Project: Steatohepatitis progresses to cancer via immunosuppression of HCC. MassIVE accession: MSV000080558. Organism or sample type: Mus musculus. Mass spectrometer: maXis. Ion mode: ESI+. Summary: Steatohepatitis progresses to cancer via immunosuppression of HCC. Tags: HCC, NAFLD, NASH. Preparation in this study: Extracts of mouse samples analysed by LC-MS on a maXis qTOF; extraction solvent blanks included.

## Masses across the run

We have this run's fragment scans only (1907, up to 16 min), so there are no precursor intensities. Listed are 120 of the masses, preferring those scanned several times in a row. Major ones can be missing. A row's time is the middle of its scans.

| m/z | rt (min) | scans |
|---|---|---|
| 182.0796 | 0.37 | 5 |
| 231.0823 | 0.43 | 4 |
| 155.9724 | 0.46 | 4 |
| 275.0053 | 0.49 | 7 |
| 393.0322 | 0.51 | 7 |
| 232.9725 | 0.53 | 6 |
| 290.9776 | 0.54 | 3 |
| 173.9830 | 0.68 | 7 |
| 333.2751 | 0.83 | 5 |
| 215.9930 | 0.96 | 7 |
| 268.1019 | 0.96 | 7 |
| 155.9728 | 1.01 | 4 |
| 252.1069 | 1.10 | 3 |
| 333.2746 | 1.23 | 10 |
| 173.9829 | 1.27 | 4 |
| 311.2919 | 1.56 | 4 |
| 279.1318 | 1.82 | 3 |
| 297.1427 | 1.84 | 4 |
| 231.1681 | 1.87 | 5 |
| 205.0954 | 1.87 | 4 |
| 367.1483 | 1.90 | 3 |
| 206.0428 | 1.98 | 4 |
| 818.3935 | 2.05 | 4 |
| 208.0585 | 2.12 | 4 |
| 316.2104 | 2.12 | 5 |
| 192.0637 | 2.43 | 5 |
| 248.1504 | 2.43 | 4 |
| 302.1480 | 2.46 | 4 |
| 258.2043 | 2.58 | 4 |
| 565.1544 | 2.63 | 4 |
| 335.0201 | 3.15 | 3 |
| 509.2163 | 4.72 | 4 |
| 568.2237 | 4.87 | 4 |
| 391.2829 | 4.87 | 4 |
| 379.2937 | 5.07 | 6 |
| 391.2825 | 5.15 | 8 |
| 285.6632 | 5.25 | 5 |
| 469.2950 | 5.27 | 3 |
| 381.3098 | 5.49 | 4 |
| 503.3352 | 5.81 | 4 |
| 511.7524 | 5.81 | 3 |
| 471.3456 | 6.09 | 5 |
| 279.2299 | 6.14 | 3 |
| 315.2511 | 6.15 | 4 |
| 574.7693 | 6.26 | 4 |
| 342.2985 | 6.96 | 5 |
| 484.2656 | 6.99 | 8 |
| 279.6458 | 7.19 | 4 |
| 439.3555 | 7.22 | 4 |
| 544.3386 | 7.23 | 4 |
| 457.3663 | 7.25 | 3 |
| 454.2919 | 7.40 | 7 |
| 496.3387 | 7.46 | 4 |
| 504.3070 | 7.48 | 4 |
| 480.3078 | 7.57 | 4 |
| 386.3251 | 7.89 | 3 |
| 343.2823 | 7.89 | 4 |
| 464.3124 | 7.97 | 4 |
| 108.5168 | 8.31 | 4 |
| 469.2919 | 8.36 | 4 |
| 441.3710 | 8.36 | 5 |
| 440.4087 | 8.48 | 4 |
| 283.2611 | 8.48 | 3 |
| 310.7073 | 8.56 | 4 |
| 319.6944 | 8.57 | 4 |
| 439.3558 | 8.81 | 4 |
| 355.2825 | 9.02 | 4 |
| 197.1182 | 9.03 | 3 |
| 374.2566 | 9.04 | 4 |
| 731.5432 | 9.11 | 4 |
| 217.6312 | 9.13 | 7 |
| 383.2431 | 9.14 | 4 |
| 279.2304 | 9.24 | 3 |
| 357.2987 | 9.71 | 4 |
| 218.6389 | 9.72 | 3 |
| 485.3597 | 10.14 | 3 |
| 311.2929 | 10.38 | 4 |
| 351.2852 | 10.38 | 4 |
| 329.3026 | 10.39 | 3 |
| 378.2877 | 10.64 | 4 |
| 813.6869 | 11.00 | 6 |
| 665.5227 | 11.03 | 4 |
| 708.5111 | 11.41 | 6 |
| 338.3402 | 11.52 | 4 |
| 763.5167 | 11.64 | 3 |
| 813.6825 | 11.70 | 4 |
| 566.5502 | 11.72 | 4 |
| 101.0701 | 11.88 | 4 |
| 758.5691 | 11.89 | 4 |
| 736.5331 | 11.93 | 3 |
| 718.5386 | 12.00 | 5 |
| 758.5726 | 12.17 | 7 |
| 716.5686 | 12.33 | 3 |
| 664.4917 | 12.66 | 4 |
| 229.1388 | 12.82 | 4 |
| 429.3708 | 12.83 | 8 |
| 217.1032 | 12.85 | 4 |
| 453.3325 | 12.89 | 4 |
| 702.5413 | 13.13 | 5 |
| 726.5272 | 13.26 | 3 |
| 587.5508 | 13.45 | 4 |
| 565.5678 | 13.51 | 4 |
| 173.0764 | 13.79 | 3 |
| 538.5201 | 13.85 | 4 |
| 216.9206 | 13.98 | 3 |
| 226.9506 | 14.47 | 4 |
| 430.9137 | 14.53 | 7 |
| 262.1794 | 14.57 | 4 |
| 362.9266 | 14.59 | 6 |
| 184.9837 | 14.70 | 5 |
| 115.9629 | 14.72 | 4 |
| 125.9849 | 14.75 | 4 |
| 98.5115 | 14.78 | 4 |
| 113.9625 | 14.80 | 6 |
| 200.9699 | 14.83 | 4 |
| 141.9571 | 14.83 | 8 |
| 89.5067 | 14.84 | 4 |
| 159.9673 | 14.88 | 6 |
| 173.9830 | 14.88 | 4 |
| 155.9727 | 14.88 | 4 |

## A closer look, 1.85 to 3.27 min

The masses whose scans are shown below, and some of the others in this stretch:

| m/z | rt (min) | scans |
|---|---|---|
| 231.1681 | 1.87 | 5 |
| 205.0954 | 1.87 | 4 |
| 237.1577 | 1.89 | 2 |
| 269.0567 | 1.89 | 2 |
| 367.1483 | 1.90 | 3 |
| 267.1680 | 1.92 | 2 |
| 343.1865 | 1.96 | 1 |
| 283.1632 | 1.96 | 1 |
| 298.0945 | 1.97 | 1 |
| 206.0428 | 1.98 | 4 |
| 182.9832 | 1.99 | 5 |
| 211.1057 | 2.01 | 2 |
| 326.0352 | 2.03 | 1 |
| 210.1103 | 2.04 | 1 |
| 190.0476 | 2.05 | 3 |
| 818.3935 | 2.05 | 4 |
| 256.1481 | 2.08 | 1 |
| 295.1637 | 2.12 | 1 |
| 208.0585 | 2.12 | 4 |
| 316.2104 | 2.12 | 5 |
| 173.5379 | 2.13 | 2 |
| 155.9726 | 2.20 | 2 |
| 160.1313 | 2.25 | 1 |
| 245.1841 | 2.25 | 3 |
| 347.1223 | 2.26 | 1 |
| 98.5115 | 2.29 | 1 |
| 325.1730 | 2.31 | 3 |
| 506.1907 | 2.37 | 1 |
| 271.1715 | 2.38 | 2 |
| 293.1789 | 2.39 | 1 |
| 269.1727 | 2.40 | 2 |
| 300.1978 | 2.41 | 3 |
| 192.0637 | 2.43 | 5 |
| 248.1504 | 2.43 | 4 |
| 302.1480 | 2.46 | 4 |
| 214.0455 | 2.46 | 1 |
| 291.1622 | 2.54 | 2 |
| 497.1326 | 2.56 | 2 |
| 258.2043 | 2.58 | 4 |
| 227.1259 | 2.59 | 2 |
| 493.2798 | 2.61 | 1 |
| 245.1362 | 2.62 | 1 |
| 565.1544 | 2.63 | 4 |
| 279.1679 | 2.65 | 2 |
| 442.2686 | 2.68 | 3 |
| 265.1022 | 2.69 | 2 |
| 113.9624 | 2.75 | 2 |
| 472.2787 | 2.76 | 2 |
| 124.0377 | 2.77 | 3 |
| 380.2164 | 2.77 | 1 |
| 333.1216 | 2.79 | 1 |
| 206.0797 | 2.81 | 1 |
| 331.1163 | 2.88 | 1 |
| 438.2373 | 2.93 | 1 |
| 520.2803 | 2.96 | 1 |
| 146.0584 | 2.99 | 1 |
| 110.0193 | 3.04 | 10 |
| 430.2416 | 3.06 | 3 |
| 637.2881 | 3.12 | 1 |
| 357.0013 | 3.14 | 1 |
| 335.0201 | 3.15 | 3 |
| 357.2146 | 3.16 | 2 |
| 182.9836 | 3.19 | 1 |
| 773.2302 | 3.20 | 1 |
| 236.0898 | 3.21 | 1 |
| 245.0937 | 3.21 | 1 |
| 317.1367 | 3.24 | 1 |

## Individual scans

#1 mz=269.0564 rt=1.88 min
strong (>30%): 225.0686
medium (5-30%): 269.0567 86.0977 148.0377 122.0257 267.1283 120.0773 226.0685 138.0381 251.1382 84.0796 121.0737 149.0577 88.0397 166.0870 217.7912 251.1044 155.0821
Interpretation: Low-mass fragments fit 88.0397 C3H6NO2+, 86.0977 C5H12N+, 84.0796 C5H10N+. Commonly read as 86.0977 (leucine or isoleucine immonium), though other structures fit. Formula candidates: C9H12F3N2O2S+, score 0.15; C11H13N2O4S+, score 0.12.

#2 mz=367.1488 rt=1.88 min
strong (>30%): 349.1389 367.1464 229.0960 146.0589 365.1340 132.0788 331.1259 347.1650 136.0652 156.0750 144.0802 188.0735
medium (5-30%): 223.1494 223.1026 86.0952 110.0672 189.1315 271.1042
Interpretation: Tentative composition C17H23N2O7+. This scan alone may not settle the call.

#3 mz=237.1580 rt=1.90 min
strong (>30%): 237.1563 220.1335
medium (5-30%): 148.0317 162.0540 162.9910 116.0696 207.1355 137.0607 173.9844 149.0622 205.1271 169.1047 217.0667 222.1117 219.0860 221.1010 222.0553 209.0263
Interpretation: Low-mass fragments fit 116.0696 C5H10NO2+.

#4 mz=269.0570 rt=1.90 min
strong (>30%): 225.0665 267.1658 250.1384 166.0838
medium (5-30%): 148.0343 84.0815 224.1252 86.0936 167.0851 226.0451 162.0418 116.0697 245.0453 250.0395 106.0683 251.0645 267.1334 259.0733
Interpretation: Precursor loses CO2 to 225.0665. Low-mass fragments fit 116.0697 C5H10NO2+, 84.0815 C5H10N+. Commonly read as 84.0815 (lysine or pipecolate immonium), though other structures fit.

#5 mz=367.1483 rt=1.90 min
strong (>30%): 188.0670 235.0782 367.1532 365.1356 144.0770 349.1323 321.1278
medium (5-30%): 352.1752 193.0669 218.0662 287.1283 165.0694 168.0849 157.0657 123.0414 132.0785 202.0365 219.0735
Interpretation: Tentative composition C17H23N2O7+. This scan alone may not settle the call.

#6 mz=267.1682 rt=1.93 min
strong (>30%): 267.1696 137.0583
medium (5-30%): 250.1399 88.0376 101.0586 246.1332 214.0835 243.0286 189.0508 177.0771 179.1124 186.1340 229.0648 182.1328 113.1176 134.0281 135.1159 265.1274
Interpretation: Tentative composition C14H23N2O3+. This scan alone may not settle the call.

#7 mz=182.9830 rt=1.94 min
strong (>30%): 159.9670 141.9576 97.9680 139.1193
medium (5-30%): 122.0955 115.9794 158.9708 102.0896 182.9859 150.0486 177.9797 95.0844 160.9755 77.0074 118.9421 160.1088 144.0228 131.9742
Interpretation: Reads as inorganic or metal-containing ion. This scan alone may not settle the call.

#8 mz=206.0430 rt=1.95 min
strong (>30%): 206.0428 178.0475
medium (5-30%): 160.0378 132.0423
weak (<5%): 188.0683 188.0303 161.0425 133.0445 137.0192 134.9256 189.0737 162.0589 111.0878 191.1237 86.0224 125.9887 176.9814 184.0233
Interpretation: Composition C10H8NO4+; not identified further. This scan alone may not settle the call.

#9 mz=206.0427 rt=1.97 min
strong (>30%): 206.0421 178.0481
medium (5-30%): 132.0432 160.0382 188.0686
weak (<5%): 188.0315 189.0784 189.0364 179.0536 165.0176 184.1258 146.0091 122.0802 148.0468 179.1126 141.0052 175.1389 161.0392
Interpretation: Precursor loses H2O to 188.0315, CO to 178.0481, CH2O2 to 160.0382, C2H2O3 to 132.0432. Formula candidates: C10H8NO4+, score 0.76. Top candidate: [M+H]+ of C10H7NO4. Under C10H8NO4+: assigned product ions: 178.0481 C9H8NO3+, 165.0176 C8H5O4+, 160.0382 C9H6NO2+, 132.0432 C8H6NO+.

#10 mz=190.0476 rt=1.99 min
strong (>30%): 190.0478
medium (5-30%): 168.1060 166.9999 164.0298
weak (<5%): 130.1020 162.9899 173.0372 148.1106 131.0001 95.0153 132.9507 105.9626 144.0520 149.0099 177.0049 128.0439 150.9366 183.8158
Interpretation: Tentative composition C10H8NO3+. This scan alone may not settle the call.

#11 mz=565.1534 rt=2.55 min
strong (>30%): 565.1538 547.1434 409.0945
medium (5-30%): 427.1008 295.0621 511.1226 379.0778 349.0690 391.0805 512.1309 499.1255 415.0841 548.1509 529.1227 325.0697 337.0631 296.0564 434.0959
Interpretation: Precursor loses H2O to 547.1434, 3 H2O to 511.1226. Formula candidates: C21H29N2O16+, score 0.09.

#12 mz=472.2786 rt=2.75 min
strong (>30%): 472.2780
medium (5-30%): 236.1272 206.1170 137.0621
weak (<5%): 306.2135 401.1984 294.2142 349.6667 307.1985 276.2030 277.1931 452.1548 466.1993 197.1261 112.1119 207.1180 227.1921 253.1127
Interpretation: Tentative composition C21H38N5O7+. This ion alone may not settle the call.
Assigned peaks:
112.1119 C7H14N+
206.1170 C12H16NO2+
236.1272 C13H18NO3+
253.1127 C7H17N4O6+
276.2030 C11H26N5O3+
277.1931 C16H25N2O2+
306.2135 C12H28N5O4+
401.1984 C17H29N4O7+
472.2780 precursor

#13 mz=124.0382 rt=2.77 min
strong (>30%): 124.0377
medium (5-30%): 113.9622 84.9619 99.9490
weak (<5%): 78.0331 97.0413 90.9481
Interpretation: Tentative composition C6H6NO2+. This scan alone may not settle the call.

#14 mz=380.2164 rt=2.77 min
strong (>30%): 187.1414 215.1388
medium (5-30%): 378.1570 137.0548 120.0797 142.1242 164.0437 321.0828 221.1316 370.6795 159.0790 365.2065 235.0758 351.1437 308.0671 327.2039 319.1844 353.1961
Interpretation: Tentative composition C19H30N3O5+. This scan alone may not settle the call.

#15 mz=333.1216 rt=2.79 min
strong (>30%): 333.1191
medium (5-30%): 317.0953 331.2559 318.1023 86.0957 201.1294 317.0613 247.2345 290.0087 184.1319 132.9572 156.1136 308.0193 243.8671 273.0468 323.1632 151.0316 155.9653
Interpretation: Tentative composition C20H17N2O3+. This scan alone may not settle the call.

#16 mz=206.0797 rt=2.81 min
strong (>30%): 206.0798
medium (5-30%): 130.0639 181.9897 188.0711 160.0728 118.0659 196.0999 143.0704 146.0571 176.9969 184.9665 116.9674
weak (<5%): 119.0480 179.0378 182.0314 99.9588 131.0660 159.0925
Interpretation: C11H12NO3+; most likely C11H11NO3 as [M+H]+. No structure assigned.

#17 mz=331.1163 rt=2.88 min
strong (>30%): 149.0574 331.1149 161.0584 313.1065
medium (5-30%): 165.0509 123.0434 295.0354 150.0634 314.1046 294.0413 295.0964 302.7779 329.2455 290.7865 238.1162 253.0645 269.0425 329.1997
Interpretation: Tentative composition C18H19O6+. This scan alone may not settle the call. Much of the strong signal is not assigned to this ion.

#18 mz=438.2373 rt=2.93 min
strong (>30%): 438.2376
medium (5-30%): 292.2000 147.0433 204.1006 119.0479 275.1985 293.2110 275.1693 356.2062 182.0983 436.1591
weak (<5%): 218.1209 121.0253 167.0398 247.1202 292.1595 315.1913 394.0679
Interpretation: [M+H]+ of C25H31N3O4, probably Dicoumaroyl Spermidine, O=C(C=Cc1ccc(O)cc1)NCCCCNCCCNC(=O)C=Cc1ccc(O)cc1.
Assigned peaks:
121.0253 C2H5N2O4+
147.0433 C9H7O2+ coumaroyl acylium
204.1006 C12H14NO2+
292.2000 C16H26N3O2+
438.2376 precursor
Chance of each structure for C25H31N3O4 [M+H]+:
Dicoumaroyl Spermidine, O=C(C=Cc1ccc(O)cc1)NCCCCNCCCNC(=O)C=Cc1ccc(O)cc1 79%
not listed 21%

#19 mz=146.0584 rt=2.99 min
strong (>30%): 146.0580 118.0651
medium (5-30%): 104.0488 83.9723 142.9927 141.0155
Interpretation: Precursor loses C2H2O to 104.0488. Formula candidates: C9H8NO+, score 0.31.

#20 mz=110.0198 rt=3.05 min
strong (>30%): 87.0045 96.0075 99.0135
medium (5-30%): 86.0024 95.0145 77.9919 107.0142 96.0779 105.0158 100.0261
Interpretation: Reads as inorganic or metal-containing ion. This scan alone may not settle the call.

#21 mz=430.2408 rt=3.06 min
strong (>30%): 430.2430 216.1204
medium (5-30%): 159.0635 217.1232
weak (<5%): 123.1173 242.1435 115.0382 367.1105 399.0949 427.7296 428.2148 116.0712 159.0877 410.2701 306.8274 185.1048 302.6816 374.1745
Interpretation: Tentative composition C21H36NO8+. This scan alone may not settle the call.

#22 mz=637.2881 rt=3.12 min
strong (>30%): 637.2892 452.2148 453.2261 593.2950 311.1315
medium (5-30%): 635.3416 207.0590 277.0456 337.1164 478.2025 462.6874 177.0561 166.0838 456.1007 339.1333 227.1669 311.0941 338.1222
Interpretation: C33H41N4O9+; most likely C33H40N4O9 as [M+H]+. No structure assigned. This scan alone may not settle the call.
Assigned peaks:
177.0561 C10H9O3+
207.0590 C6H11N2O6+
277.0456 C12H9N2O6+
339.1333 C19H19N2O4+
456.1007 C21H18N3O9+
593.2950 C32H41N4O7+
637.2892 precursor

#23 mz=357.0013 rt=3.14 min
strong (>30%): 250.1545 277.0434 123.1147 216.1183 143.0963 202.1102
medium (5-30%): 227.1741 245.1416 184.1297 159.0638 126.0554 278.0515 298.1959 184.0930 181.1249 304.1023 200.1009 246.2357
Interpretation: Precursor loses SO3 to 277.0434.

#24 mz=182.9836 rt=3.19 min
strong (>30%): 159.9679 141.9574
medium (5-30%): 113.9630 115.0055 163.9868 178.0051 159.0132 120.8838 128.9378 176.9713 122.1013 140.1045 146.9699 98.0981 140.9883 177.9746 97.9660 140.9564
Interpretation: Reads as inorganic or metal-containing ion.

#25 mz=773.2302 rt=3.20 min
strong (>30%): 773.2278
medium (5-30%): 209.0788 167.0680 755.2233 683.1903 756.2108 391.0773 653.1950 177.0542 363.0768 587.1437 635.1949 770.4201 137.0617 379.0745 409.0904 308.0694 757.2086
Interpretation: Tentative composition C37H41O18+. This scan alone may not settle the call.
Assigned peaks:
177.0542 C10H9O3+
209.0788 C11H13O4+
409.0904 C22H17O8+
587.1437 C28H27O14+
635.1949 C30H35O15+
683.1903 C34H35O15+
755.2233 C37H39O17+
773.2278 precursor

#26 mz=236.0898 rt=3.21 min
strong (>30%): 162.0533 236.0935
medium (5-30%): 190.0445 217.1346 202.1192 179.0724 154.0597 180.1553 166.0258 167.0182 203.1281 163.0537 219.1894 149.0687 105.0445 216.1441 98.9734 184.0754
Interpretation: Tentative composition C12H14NO4+. This scan alone may not settle the call.
Assigned peaks:
162.0533 C9H8NO2+
236.0935 precursor

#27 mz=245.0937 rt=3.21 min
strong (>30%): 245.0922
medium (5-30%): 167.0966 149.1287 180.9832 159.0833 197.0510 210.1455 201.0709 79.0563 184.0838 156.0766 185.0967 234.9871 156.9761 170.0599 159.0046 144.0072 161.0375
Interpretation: Tentative composition C13H13N2O3+. This scan alone may not settle the call.

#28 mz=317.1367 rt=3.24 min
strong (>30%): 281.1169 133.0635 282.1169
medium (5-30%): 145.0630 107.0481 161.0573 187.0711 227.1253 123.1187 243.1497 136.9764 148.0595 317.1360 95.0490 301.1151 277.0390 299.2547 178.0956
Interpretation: Tentative composition C18H21O5+.
Assigned peaks:
95.0490 C6H7O+
107.0481 C7H7O+
133.0635 C9H9O+
145.0630 C10H9O+
281.1169 C18H17O3+
317.1360 precursor
Chance of each structure for C18H20O5 [M+H]+:
O=C(O)CCc1cc(O)cc(C(CO)Cc2cccc(O)c2)c1 7%
O=C(O)C(Cc1cccc(O)c1)C(CO)Cc1cccc(O)c1 (in silico) 3%
not listed 90%

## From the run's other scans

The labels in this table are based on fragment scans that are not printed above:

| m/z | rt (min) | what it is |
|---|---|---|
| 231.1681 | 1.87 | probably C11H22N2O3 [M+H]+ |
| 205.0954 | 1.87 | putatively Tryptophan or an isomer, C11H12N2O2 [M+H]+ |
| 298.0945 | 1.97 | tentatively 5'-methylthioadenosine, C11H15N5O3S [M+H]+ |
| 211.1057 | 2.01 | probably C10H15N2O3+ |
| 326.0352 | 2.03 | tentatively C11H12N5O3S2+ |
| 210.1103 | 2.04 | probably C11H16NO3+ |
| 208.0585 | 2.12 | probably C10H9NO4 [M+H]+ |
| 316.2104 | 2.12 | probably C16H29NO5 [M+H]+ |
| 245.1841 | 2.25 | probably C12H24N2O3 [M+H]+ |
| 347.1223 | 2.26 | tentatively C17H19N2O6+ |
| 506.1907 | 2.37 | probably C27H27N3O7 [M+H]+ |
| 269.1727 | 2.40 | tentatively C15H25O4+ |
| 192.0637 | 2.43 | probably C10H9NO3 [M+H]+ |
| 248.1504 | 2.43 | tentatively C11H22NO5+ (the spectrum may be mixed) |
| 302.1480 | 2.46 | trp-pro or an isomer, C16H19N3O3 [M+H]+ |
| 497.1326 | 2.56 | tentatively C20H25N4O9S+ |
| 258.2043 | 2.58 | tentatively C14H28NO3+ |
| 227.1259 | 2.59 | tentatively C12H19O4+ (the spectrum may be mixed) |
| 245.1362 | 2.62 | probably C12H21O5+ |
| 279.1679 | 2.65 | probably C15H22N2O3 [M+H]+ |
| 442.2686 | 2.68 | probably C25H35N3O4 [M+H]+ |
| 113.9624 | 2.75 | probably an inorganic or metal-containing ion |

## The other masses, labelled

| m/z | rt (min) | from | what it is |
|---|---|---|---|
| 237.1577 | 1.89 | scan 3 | unlabelled |
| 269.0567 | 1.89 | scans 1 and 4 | unlabelled |
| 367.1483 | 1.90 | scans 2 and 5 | tentatively C17H23N2O7+ |
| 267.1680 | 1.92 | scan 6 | tentatively C14H23N2O3+ |
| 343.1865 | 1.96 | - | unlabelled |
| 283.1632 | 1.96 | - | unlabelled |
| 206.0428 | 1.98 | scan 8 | probably C10H8NO4+ |
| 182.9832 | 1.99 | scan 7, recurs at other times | probably an inorganic or metal-containing ion (perhaps background, or a peak's tail) |
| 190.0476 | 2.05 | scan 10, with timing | probably [M+H-H2O]+ of the molecule that gives 208.0585 (C10H9NO4) |
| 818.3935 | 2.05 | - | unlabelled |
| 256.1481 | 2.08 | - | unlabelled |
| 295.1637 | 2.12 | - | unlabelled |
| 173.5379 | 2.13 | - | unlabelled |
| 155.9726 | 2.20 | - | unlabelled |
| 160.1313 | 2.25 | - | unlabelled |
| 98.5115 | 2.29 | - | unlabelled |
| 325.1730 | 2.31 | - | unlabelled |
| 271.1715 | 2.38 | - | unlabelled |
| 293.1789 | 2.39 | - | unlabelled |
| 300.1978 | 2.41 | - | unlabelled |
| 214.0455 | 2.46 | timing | probably [M+Na]+ of the molecule that gives 192.0637 (C10H9NO3) |
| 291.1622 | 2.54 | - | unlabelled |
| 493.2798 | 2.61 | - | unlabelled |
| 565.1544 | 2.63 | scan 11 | unlabelled |
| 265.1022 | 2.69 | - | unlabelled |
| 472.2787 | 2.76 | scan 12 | tentatively C21H38N5O7+ |
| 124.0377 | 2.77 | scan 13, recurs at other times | tentatively C6H6NO2+ (perhaps background, or a peak's tail) |
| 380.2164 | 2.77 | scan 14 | tentatively C19H30N3O5+ |
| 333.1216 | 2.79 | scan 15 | tentatively C20H17N2O3+ |
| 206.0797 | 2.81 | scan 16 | probably C11H11NO3 [M+H]+ |
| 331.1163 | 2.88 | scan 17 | tentatively C18H19O6+ (the spectrum may be mixed) |
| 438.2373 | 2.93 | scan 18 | likely Dicoumaroyl Spermidine, C25H31N3O4 [M+H]+ |
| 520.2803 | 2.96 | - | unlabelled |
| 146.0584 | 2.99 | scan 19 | unlabelled |
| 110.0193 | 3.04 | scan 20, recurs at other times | probably an inorganic or metal-containing ion (perhaps background, or a peak's tail) |
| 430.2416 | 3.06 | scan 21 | tentatively C21H36NO8+ |
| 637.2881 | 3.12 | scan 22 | probably C33H40N4O9 [M+H]+ |
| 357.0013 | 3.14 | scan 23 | unlabelled |
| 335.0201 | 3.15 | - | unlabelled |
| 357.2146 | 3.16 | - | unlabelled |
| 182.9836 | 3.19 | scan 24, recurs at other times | probably an inorganic or metal-containing ion (perhaps background, or a peak's tail) |
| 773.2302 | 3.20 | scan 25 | tentatively C37H41O18+ |
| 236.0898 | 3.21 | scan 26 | tentatively C12H14NO4+ |
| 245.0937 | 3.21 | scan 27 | tentatively C13H13N2O3+ |
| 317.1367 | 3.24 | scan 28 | tentatively C18H21O5+ |

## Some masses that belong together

- At 2.12 min, 2 masses probably come from one molecule, C10H9NO4: 208.0585 [M+H]+ and 190.0476 [M+H-H2O]+.
- At 2.43 min, 2 masses probably come from one molecule, C10H9NO3: 192.0637 [M+H]+ and 214.0455 [M+Na]+.